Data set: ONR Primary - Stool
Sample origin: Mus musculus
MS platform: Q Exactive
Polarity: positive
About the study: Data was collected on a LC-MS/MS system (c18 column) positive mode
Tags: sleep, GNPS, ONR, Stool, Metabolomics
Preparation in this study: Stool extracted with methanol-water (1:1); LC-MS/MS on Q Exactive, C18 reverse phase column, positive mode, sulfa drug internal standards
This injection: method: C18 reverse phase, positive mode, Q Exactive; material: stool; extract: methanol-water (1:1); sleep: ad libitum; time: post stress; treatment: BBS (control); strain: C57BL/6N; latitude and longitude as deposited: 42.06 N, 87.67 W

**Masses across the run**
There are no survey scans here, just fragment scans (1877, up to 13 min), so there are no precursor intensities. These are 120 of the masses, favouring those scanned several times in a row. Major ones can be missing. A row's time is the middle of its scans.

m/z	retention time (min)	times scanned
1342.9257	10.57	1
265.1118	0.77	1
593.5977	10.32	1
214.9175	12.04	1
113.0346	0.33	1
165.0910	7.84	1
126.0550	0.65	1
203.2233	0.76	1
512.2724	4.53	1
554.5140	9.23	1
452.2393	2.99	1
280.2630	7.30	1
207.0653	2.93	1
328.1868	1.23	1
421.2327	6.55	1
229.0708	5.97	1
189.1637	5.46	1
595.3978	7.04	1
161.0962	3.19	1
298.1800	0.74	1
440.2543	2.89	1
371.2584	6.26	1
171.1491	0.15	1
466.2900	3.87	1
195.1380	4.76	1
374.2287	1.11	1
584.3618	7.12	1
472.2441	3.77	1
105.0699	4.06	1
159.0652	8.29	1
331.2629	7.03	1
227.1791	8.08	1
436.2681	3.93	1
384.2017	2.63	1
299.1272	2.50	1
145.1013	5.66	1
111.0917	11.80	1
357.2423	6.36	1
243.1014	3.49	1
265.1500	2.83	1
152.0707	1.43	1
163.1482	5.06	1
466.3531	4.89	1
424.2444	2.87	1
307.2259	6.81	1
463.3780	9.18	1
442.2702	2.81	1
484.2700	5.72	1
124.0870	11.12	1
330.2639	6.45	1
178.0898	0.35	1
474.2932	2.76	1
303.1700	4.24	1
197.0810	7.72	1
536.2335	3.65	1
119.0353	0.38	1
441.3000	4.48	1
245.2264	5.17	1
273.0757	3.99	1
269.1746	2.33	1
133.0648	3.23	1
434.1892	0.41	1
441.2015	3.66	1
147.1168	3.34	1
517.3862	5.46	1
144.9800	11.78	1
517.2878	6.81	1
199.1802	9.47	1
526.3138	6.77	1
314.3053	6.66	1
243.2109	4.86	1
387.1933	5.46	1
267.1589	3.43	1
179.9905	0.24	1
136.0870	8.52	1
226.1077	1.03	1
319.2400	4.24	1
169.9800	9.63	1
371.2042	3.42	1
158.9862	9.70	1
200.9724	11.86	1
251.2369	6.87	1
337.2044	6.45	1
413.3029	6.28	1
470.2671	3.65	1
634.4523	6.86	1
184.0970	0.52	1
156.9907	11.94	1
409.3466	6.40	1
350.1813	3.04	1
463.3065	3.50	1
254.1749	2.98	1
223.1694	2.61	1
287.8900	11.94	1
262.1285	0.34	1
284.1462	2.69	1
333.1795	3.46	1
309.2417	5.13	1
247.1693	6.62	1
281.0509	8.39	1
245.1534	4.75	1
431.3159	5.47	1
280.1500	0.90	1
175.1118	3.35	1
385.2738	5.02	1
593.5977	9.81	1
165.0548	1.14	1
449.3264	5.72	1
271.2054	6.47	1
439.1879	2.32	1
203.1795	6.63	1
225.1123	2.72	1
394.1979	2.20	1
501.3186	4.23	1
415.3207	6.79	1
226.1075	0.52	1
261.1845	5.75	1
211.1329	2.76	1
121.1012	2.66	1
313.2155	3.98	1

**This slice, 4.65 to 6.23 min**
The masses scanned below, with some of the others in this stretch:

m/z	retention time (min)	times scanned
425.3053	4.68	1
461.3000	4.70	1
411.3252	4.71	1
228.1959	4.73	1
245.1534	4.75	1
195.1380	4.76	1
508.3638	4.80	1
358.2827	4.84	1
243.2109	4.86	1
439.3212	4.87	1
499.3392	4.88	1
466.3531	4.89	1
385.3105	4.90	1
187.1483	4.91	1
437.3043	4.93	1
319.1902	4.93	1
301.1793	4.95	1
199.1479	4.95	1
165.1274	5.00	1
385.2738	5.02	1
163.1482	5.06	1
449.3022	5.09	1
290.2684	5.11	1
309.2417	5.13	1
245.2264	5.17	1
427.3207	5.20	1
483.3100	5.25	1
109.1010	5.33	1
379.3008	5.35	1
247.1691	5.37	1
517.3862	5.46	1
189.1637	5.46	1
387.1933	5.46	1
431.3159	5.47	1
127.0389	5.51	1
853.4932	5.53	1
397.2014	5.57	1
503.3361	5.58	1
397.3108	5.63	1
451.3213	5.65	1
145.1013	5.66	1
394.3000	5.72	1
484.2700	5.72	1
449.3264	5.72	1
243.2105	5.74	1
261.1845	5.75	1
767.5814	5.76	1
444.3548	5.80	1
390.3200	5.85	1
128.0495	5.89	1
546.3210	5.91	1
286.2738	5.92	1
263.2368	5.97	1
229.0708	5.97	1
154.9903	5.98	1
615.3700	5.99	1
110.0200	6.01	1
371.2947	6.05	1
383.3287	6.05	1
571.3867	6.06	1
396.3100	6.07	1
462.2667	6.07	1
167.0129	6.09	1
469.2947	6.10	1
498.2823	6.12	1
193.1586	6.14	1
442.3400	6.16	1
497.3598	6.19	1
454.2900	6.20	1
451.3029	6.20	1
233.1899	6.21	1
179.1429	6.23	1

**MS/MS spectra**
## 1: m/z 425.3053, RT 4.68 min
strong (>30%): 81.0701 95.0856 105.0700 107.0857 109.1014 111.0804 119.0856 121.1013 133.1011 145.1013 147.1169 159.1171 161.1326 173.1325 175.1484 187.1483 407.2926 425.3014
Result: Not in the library, but it fragments like a known compound (CC1(C(=O)O)CCC2(C)CCC3(C)C(=C2C1)CC(=O)C1C2(C)CCC(=O)C(C)(C)C2CCC13C) offset by -44.0262 = -C2H4O. 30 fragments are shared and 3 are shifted. Likely C28H40O3, observed as [M+H]+. The link is tentative.
Assigned peaks: m/z 81.0701 C6H9+; m/z 95.0856 C7H11+; m/z 105.0700 C8H9+; m/z 107.0857 C8H11+; m/z 109.1014 C8H13+; m/z 119.0856 C9H11+; m/z 121.1013 C9H13+; m/z 133.1011 C10H13+; m/z 145.1013 C11H13+; m/z 147.1169 C11H15+; m/z 159.1171 C12H15+; m/z 161.1326 C12H17+; m/z 173.1325 C13H17+; m/z 175.1484 C13H19+; m/z 187.1483 C14H19+; m/z 425.3014 C28H41O3+ precursor

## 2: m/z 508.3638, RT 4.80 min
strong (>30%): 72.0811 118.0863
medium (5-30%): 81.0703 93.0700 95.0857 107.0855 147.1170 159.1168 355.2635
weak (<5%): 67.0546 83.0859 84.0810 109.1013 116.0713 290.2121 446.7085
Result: Likely formula C29H49NO6 ([M+H]+, ion C29H50NO6+). Estimated probability 0.90.
Assigned peaks: m/z 67.0546 C5H7+; m/z 72.0811 C4H10N+; m/z 81.0703 C6H9+; m/z 83.0859 C6H11+; m/z 84.0810 C5H10N+; m/z 93.0700 C7H9+; m/z 95.0857 C7H11+; m/z 107.0855 C8H11+; m/z 109.1013 C8H13+; m/z 116.0713 C5H10NO2+; m/z 118.0863 C5H12NO2+; m/z 147.1170 C11H15+; m/z 159.1168 C12H15+; m/z 290.2121 C18H28NO2+
Candidates for C29H49NO6 [M+H]+, with the chance of each: CC(C)C(NC1CCC2(C)C(C1)CC(O)C1C2CC(O)C2(C)C(C(C)CCC(=O)O)CCC12)C(=O)O (in silico) 14%; not listed 86%

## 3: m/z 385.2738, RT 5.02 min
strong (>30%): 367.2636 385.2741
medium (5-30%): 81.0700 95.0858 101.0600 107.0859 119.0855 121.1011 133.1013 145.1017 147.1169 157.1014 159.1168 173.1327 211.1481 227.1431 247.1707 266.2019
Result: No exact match. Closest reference: cholic acid, CC(CCC(=O)O)C1CCC2C3C(O)CC4CC(O)CCC4(C)C3CC(O)C12C ([M+H-2H2O]+ 373.2737), shifted by +12.0000 (+C). 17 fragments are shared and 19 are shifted. That gives C25H37O3+. The scaffold is a hypothesis.
Assigned peaks: m/z 81.0700 C6H9+; m/z 95.0858 C7H11+; m/z 101.0600 C5H9O2+; m/z 107.0859 C8H11+; m/z 119.0855 C9H11+; m/z 121.1011 C9H13+; m/z 133.1013 C10H13+; m/z 145.1017 C11H13+; m/z 147.1169 C11H15+; m/z 157.1014 C12H13+; m/z 159.1168 C12H15+; m/z 173.1327 C13H17+; m/z 211.1481 C16H19+; m/z 227.1431 C16H19O+; m/z 367.2636 C25H35O2+; m/z 385.2741 C25H37O3+ precursor

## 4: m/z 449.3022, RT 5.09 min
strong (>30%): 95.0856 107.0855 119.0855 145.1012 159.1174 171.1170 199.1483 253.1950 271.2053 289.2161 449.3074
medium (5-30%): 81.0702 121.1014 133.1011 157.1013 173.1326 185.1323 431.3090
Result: The ion is C30H41O3+. Estimated probability 1.00.
Assigned peaks: m/z 81.0702 C6H9+; m/z 95.0856 C7H11+; m/z 107.0855 C8H11+; m/z 119.0855 C9H11+; m/z 121.1014 C9H13+; m/z 133.1011 C10H13+; m/z 145.1012 C11H13+; m/z 157.1013 C12H13+; m/z 159.1174 C12H15+; m/z 171.1170 C13H15+; m/z 173.1326 C13H17+; m/z 185.1323 C14H17+; m/z 199.1483 C15H19+; m/z 253.1950 C19H25+; m/z 271.2053 C19H27O+; m/z 289.2161 C19H29O2+; m/z 449.3074 C30H41O3+ precursor

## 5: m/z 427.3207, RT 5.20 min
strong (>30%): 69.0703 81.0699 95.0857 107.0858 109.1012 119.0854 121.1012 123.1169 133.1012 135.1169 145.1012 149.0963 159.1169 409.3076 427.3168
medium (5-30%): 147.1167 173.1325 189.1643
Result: Level 3: related to the [M+H]+ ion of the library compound, CC1(C(=O)O)CCC2(C)CCC3(C)C(=C2C1)CC(=O)C1C2(C)CCC(=O)C(C)(C)C2CCC13C, with -C2H2O (-42.0106 Da). (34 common, 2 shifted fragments) Ion C28H43O3+, neutral C28H42O3. The scaffold is a hypothesis.
Assigned peaks: m/z 69.0703 C5H9+; m/z 81.0699 C6H9+; m/z 95.0857 C7H11+; m/z 107.0858 C8H11+; m/z 109.1012 C8H13+; m/z 119.0854 C9H11+; m/z 121.1012 C9H13+; m/z 123.1169 C9H15+; m/z 133.1012 C10H13+; m/z 135.1169 C10H15+; m/z 145.1012 C11H13+; m/z 147.1167 C11H15+; m/z 149.0963 C10H13O+; m/z 159.1169 C12H15+; m/z 173.1325 C13H17+; m/z 189.1643 C14H21+; m/z 427.3168 C28H43O3+ precursor

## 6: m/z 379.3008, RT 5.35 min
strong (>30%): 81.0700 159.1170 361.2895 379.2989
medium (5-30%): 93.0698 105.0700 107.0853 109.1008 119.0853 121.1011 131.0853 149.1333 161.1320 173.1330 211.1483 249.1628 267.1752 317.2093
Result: Tentative composition C27H39O+. May be an in-source fragment. Estimated probability 0.63.
Assigned peaks: m/z 81.0700 C6H9+; m/z 93.0698 C7H9+; m/z 105.0700 C8H9+; m/z 107.0853 C8H11+; m/z 109.1008 C8H13+; m/z 119.0853 C9H11+; m/z 121.1011 C9H13+; m/z 131.0853 C10H11+; m/z 149.1333 C11H17+; m/z 159.1170 C12H15+; m/z 161.1320 C12H17+; m/z 173.1330 C13H17+; m/z 211.1483 C16H19+; m/z 267.1752 C19H23O+; m/z 361.2895 C27H37+; m/z 379.2989 C27H39O+ precursor

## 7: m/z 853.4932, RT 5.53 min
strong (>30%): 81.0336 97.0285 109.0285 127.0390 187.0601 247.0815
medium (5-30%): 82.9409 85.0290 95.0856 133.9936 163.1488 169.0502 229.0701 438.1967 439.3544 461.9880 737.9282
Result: Likely formula C45H72O15 ([M+H]+, ion C45H73O15+). Estimated probability 0.85. Class: Steroids and steroid derivatives.
Assigned peaks: m/z 81.0336 C5H5O+; m/z 85.0290 C4H5O2+; m/z 95.0856 C7H11+; m/z 97.0285 C5H5O2+; m/z 109.0285 C6H5O2+; m/z 127.0390 C6H7O3+; m/z 163.1488 C12H19+; m/z 169.0502 C8H9O4+; m/z 187.0601 C8H11O5+; m/z 229.0701 C10H13O6+; m/z 247.0815 C10H15O7+; m/z 438.1967 C33H26O+•

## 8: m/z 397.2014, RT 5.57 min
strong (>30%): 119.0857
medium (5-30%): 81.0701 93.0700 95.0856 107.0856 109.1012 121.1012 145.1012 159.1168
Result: The ion is C24H29O5+. Estimated probability 0.94.
Assigned peaks: m/z 81.0701 C6H9+; m/z 93.0700 C7H9+; m/z 95.0856 C7H11+; m/z 107.0856 C8H11+; m/z 109.1012 C8H13+; m/z 119.0857 C9H11+; m/z 121.1012 C9H13+; m/z 145.1012 C11H13+; m/z 159.1168 C12H15+

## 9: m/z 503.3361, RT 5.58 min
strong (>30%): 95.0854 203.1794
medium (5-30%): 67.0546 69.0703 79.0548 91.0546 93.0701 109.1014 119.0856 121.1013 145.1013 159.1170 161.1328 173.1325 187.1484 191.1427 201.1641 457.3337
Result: The ion is C30H47O6+. Estimated probability 1.00.
Assigned peaks: m/z 67.0546 C5H7+; m/z 69.0703 C5H9+; m/z 79.0548 C6H7+; m/z 91.0546 C7H7+; m/z 93.0701 C7H9+; m/z 95.0854 C7H11+; m/z 109.1014 C8H13+; m/z 119.0856 C9H11+; m/z 121.1013 C9H13+; m/z 145.1013 C11H13+; m/z 159.1170 C12H15+; m/z 161.1328 C12H17+; m/z 173.1325 C13H17+; m/z 187.1484 C14H19+; m/z 191.1427 C13H19O+; m/z 201.1641 C15H21+; m/z 203.1794 C15H23+

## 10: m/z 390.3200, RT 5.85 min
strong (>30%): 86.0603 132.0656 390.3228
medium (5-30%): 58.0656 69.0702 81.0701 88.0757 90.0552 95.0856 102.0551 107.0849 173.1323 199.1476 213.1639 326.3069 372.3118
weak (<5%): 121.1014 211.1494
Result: Likely formula C21H43NO5 ([M+H]+, ion C21H44NO5+). Estimated probability 0.92.
Assigned peaks: m/z 58.0656 C3H8N+; m/z 69.0702 C5H9+; m/z 81.0701 C6H9+; m/z 86.0603 C4H8NO+; m/z 88.0757 C4H10NO+; m/z 90.0552 C3H8NO2+; m/z 95.0856 C7H11+; m/z 102.0551 C4H8NO2+; m/z 107.0849 C8H11+; m/z 121.1014 C9H13+; m/z 132.0656 C5H10NO3+; m/z 173.1323 C13H17+; m/z 199.1476 C15H19+; m/z 213.1639 C16H21+; m/z 326.3069 C20H40NO2+; m/z 372.3118 C21H42NO4+; m/z 390.3228 C21H44NO5+ precursor

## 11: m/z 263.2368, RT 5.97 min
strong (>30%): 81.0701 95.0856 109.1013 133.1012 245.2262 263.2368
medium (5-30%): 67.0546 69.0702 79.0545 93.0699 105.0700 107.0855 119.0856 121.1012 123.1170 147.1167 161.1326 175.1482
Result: The ion is C18H31O+. Estimated probability 1.00. Class: Fatty Acyls.
Assigned peaks: m/z 67.0546 C5H7+; m/z 69.0702 C5H9+; m/z 79.0545 C6H7+; m/z 81.0701 C6H9+; m/z 93.0699 C7H9+; m/z 95.0856 C7H11+; m/z 105.0700 C8H9+; m/z 107.0855 C8H11+; m/z 109.1013 C8H13+; m/z 119.0856 C9H11+; m/z 121.1012 C9H13+; m/z 123.1170 C9H15+; m/z 133.1012 C10H13+; m/z 147.1167 C11H15+; m/z 161.1326 C12H17+; m/z 175.1482 C13H19+; m/z 245.2262 C18H29+; m/z 263.2368 C18H31O+ precursor

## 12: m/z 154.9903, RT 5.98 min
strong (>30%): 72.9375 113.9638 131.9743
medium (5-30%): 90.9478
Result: Likely inorganic or metal-containing ion. Estimated probability 0.80.

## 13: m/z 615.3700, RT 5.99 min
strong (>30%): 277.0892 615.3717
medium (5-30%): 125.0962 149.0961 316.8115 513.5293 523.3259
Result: By mass alone: 149.0961 C10H13O+, 125.0962 C8H13O+. Ranked ion formulas (unconfirmed): C36H55O6S+, score 0.08.

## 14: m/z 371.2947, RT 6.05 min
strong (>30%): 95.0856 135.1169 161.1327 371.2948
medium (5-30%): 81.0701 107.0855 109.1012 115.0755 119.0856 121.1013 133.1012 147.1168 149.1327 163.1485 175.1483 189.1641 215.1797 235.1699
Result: Likely Methyl Deoxycholate, COC(=O)CCC(C)C1CCC2C3CCC4CC(O)CCC4(C)C3CC(O)C12C or a close isomer (C25H42O4, [M+H-2H2O]+). Estimated probability 0.84. Class: Steroids and steroid derivatives.
Assigned peaks: m/z 81.0701 C6H9+; m/z 95.0856 C7H11+; m/z 107.0855 C8H11+; m/z 109.1012 C8H13+; m/z 115.0755 C6H11O2+; m/z 119.0856 C9H11+; m/z 121.1013 C9H13+; m/z 133.1012 C10H13+; m/z 135.1169 C10H15+; m/z 147.1168 C11H15+; m/z 149.1327 C11H17+; m/z 161.1327 C12H17+; m/z 163.1485 C12H19+; m/z 175.1483 C13H19+; m/z 189.1641 C14H21+; m/z 215.1797 C16H23+; m/z 235.1699 C15H23O2+; m/z 371.2948 C25H39O2+ precursor
Candidates, with the chance of each: Methyl Deoxycholate, COC(=O)CCC(C)C1CCC2C3CCC4CC(O)CCC4(C)C3CC(O)C12C as [M+H-2H2O]+ 24%; COC(=O)CCC(C)C1CCC2C3C(O)CC4CC(O)CCC4(C)C3CCC12C as [M+H-2H2O]+ 6%; COC(=O)CCC(C)C1CCC2C3CCC4C=CCCC4(C)C3CC(O)C12C as [M+H-H2O]+ 5%; COC(=O)CCC(C)C1CCC2C3CCC4CC(O)CCC4(C)C3C(O)CC12C as [M+H-2H2O]+ 5%; CC(CCC(=O)O)C1(C)CCC2C3C(O)CC4CC(O)CCC4(C)C3CCC21C as [M+H-2H2O]+ 3%; not listed 57%

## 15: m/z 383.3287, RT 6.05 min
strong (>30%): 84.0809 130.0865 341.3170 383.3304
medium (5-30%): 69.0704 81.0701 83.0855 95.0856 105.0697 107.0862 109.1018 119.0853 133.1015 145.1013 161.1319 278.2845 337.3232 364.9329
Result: Likely formula C22H42N2O3 ([M+H]+, ion C22H43N2O3+). Estimated probability 0.71. Class: Carboxylic acids and derivatives.
Assigned peaks: m/z 69.0704 C5H9+; m/z 81.0701 C6H9+; m/z 83.0855 C6H11+; m/z 84.0809 C5H10N+; m/z 95.0856 C7H11+; m/z 105.0697 C8H9+; m/z 107.0862 C8H11+; m/z 109.1018 C8H13+; m/z 119.0853 C9H11+; m/z 130.0865 C6H12NO2+; m/z 133.1015 C10H13+; m/z 145.1013 C11H13+; m/z 161.1319 C12H17+; m/z 278.2845 C19H36N+; m/z 341.3170 C20H41N2O2+; m/z 383.3304 C22H43N2O3+ precursor
Candidates for C22H42N2O3 [M+H]+, with the chance of each: CCCCC=CCCCCCCCCNCCCCC(NC(C)=O)C(=O)O (in silico) 15%; not listed 85%

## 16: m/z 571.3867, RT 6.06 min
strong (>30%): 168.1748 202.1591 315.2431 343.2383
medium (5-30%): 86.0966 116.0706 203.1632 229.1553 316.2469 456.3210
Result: By mass alone: 168.1748 C11H22N+, 116.0706 C5H10NO2+, 86.0966 C5H12N+.

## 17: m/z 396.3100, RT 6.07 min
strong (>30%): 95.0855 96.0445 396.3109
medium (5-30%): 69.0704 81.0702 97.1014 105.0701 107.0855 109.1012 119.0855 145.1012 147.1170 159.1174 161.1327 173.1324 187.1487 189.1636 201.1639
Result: Tentative composition C23H42NO4+. Estimated probability 0.54.
Assigned peaks: m/z 69.0704 C5H9+; m/z 81.0702 C6H9+; m/z 95.0855 C7H11+; m/z 96.0445 C5H6NO+; m/z 97.1014 C7H13+; m/z 105.0701 C8H9+; m/z 107.0855 C8H11+; m/z 109.1012 C8H13+; m/z 119.0855 C9H11+; m/z 145.1012 C11H13+; m/z 147.1170 C11H15+; m/z 159.1174 C12H15+; m/z 161.1327 C12H17+; m/z 173.1324 C13H17+; m/z 187.1487 C14H19+; m/z 189.1636 C14H21+; m/z 201.1639 C15H21+; m/z 396.3109 C23H42NO4+ precursor

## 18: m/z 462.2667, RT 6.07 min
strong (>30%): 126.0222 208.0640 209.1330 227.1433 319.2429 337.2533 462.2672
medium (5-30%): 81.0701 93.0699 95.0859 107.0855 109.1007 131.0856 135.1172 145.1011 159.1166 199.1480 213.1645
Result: Tentative composition C26H40NO4S+. Estimated probability 0.64.
Assigned peaks: m/z 81.0701 C6H9+; m/z 93.0699 C7H9+; m/z 95.0859 C7H11+; m/z 107.0855 C8H11+; m/z 109.1007 C8H13+; m/z 126.0222 C2H8NO3S+; m/z 131.0856 C10H11+; m/z 135.1172 C10H15+; m/z 145.1011 C11H13+; m/z 159.1166 C12H15+; m/z 199.1480 C15H19+; m/z 208.0640 C7H14NO4S+; m/z 209.1330 C16H17+; m/z 213.1645 C16H21+; m/z 227.1433 C16H19O+; m/z 319.2429 C24H31+; m/z 337.2533 C24H33O+; m/z 462.2672 C26H40NO4S+ precursor

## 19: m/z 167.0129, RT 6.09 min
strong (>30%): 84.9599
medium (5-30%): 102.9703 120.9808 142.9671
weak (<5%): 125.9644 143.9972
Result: Likely inorganic or metal-containing ion. Estimated probability 0.80.

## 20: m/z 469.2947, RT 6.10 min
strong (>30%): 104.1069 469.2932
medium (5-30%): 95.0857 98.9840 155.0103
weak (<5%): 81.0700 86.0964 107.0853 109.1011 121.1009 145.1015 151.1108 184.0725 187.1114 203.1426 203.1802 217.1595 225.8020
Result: By mass alone: 145.1015 C11H13+, 121.1009 C9H13+, 109.1011 C8H13+, 107.0853 C8H11+, 104.1069 C5H14NO+, 95.0857 C7H11+, 86.0964 C5H12N+, 81.0700 C6H9+. Often a marker: 104.1069 (choline); isomers are possible.

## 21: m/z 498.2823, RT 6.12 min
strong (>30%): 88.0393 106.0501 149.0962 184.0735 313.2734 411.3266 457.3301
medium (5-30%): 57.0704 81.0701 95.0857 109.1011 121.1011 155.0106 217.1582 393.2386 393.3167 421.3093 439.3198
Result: A weak lead: LPS 16:0, C22H44NO9P, [M+H]+. Estimated probability 0.53.
Assigned peaks: m/z 57.0704 C4H9+; m/z 81.0701 C6H9+; m/z 88.0393 C3H6NO2+; m/z 95.0857 C7H11+; m/z 106.0501 C3H8NO3+; m/z 109.1011 C8H13+; m/z 121.1011 C9H13+; m/z 149.0962 C10H13O+; m/z 155.0106 C3H8O5P+; m/z 184.0735 C5H15NO4P+; m/z 217.1582 C15H21O+; m/z 313.2734 C19H37O3+; m/z 393.2386 C19H38O6P+

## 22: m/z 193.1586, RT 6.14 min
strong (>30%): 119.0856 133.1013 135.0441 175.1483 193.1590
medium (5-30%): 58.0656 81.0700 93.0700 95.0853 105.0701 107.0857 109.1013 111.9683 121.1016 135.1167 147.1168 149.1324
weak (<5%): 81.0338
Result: Likely formula C13H20O ([M+H]+, ion C13H21O+). Estimated probability 0.79.
Assigned peaks: m/z 81.0338 C5H5O+; m/z 81.0700 C6H9+; m/z 93.0700 C7H9+; m/z 95.0853 C7H11+; m/z 105.0701 C8H9+; m/z 107.0857 C8H11+; m/z 109.1013 C8H13+; m/z 119.0856 C9H11+; m/z 121.1016 C9H13+; m/z 133.1013 C10H13+; m/z 135.1167 C10H15+; m/z 147.1168 C11H15+; m/z 149.1324 C11H17+; m/z 175.1483 C13H19+; m/z 193.1590 C13H21O+ precursor

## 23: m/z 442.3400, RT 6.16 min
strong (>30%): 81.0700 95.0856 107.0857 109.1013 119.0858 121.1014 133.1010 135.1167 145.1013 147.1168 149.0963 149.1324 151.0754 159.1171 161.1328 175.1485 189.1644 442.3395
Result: Tentative composition C29H45O3+. What was isolated is the M+1 isotope of that ion. Estimated probability 0.89.

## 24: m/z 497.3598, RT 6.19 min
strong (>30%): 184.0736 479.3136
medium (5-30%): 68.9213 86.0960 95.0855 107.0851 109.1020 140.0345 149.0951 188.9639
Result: By mass alone: 140.0345 C6H6NO3+, 107.0851 C8H11+, 95.0855 C7H11+, 86.0960 C5H12N+.

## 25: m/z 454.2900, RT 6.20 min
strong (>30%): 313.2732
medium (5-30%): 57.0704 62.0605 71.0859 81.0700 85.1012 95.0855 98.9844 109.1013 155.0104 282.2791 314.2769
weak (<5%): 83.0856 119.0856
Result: A weak lead: LPE 16:0, C21H44NO7P, [M+H]+. Estimated probability 0.65.
Assigned peaks: m/z 57.0704 C4H9+; m/z 62.0605 C2H8NO+; m/z 71.0859 C5H11+; m/z 81.0700 C6H9+; m/z 83.0856 C6H11+; m/z 85.1012 C6H13+; m/z 95.0855 C7H11+; m/z 98.9844 H4O4P+; m/z 109.1013 C8H13+; m/z 119.0856 C9H11+; m/z 155.0104 C3H8O5P+; m/z 282.2791 C18H36NO+; m/z 313.2732 C19H37O3+

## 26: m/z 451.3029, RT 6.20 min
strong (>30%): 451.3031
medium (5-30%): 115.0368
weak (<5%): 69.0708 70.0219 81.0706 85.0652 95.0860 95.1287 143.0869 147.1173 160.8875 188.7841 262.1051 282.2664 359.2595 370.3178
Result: Tentative composition C24H44NaO6+. Estimated probability 0.69.
Assigned peaks: m/z 69.0708 C5H9+; m/z 81.0706 C6H9+; m/z 85.0652 C5H9O+; m/z 95.0860 C7H11+; m/z 115.0368 C3H8NaO3+; m/z 147.1173 C11H15+; m/z 359.2595 C23H35O3+; m/z 451.3031 C24H44NaO6+ precursor

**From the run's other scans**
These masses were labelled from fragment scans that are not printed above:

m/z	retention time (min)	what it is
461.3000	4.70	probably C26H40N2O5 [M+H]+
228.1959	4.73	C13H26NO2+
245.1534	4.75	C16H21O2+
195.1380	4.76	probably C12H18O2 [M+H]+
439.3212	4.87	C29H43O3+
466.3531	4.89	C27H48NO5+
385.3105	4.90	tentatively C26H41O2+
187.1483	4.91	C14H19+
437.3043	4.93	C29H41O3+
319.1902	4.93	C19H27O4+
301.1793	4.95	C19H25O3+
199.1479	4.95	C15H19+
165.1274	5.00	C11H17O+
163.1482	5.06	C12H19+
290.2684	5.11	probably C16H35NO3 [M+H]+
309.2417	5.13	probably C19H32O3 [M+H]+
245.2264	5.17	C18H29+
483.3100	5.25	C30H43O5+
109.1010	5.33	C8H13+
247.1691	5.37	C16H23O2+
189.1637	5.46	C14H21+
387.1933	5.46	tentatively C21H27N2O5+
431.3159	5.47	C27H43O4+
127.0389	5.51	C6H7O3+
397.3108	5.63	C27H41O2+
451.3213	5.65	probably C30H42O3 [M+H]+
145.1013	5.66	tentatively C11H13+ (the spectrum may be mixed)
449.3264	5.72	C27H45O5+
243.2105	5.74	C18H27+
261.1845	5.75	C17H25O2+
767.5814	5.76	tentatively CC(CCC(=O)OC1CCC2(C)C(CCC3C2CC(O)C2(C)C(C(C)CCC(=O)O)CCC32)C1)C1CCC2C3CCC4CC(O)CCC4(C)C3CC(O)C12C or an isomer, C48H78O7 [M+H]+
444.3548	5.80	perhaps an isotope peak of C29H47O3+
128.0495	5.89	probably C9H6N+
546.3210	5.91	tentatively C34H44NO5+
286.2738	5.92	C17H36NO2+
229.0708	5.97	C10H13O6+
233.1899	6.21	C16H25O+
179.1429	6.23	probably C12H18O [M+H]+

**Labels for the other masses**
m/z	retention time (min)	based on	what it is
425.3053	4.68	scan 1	probably C28H40O3 [M+H]+
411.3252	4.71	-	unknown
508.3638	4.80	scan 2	probably C29H49NO6 [M+H]+
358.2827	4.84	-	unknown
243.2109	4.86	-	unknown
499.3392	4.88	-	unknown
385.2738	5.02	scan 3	C25H37O3+
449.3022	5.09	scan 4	C30H41O3+
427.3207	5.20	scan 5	probably C28H42O3 [M+H]+
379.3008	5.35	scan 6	tentatively C27H39O+
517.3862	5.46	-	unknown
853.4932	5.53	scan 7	probably C45H72O15 [M+H]+
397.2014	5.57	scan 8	C24H29O5+
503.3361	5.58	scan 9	C30H47O6+
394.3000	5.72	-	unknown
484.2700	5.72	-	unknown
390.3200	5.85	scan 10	probably C21H43NO5 [M+H]+
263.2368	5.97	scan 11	C18H31O+
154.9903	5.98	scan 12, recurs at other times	probably an inorganic or metal-containing ion (perhaps background, or a peak's tail)
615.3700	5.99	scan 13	unknown
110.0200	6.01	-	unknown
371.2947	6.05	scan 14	likely Methyl Deoxycholate or an isomer, C25H42O4 [M+H-2H2O]+
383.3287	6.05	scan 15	probably C22H42N2O3 [M+H]+
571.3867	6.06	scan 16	unknown
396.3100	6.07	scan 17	tentatively C23H42NO4+
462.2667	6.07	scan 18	tentatively C26H40NO4S+
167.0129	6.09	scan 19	probably an inorganic or metal-containing ion
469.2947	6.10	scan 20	unknown
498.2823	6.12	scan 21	tentatively LPS 16:0, C22H44NO9P [M+H]+
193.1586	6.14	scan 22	probably C13H20O [M+H]+
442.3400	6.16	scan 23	perhaps an isotope peak of C29H45O3+
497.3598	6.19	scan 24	unknown
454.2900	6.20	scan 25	tentatively LPE 16:0, C21H44NO7P [M+H]+
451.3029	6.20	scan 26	tentatively C24H44NaO6+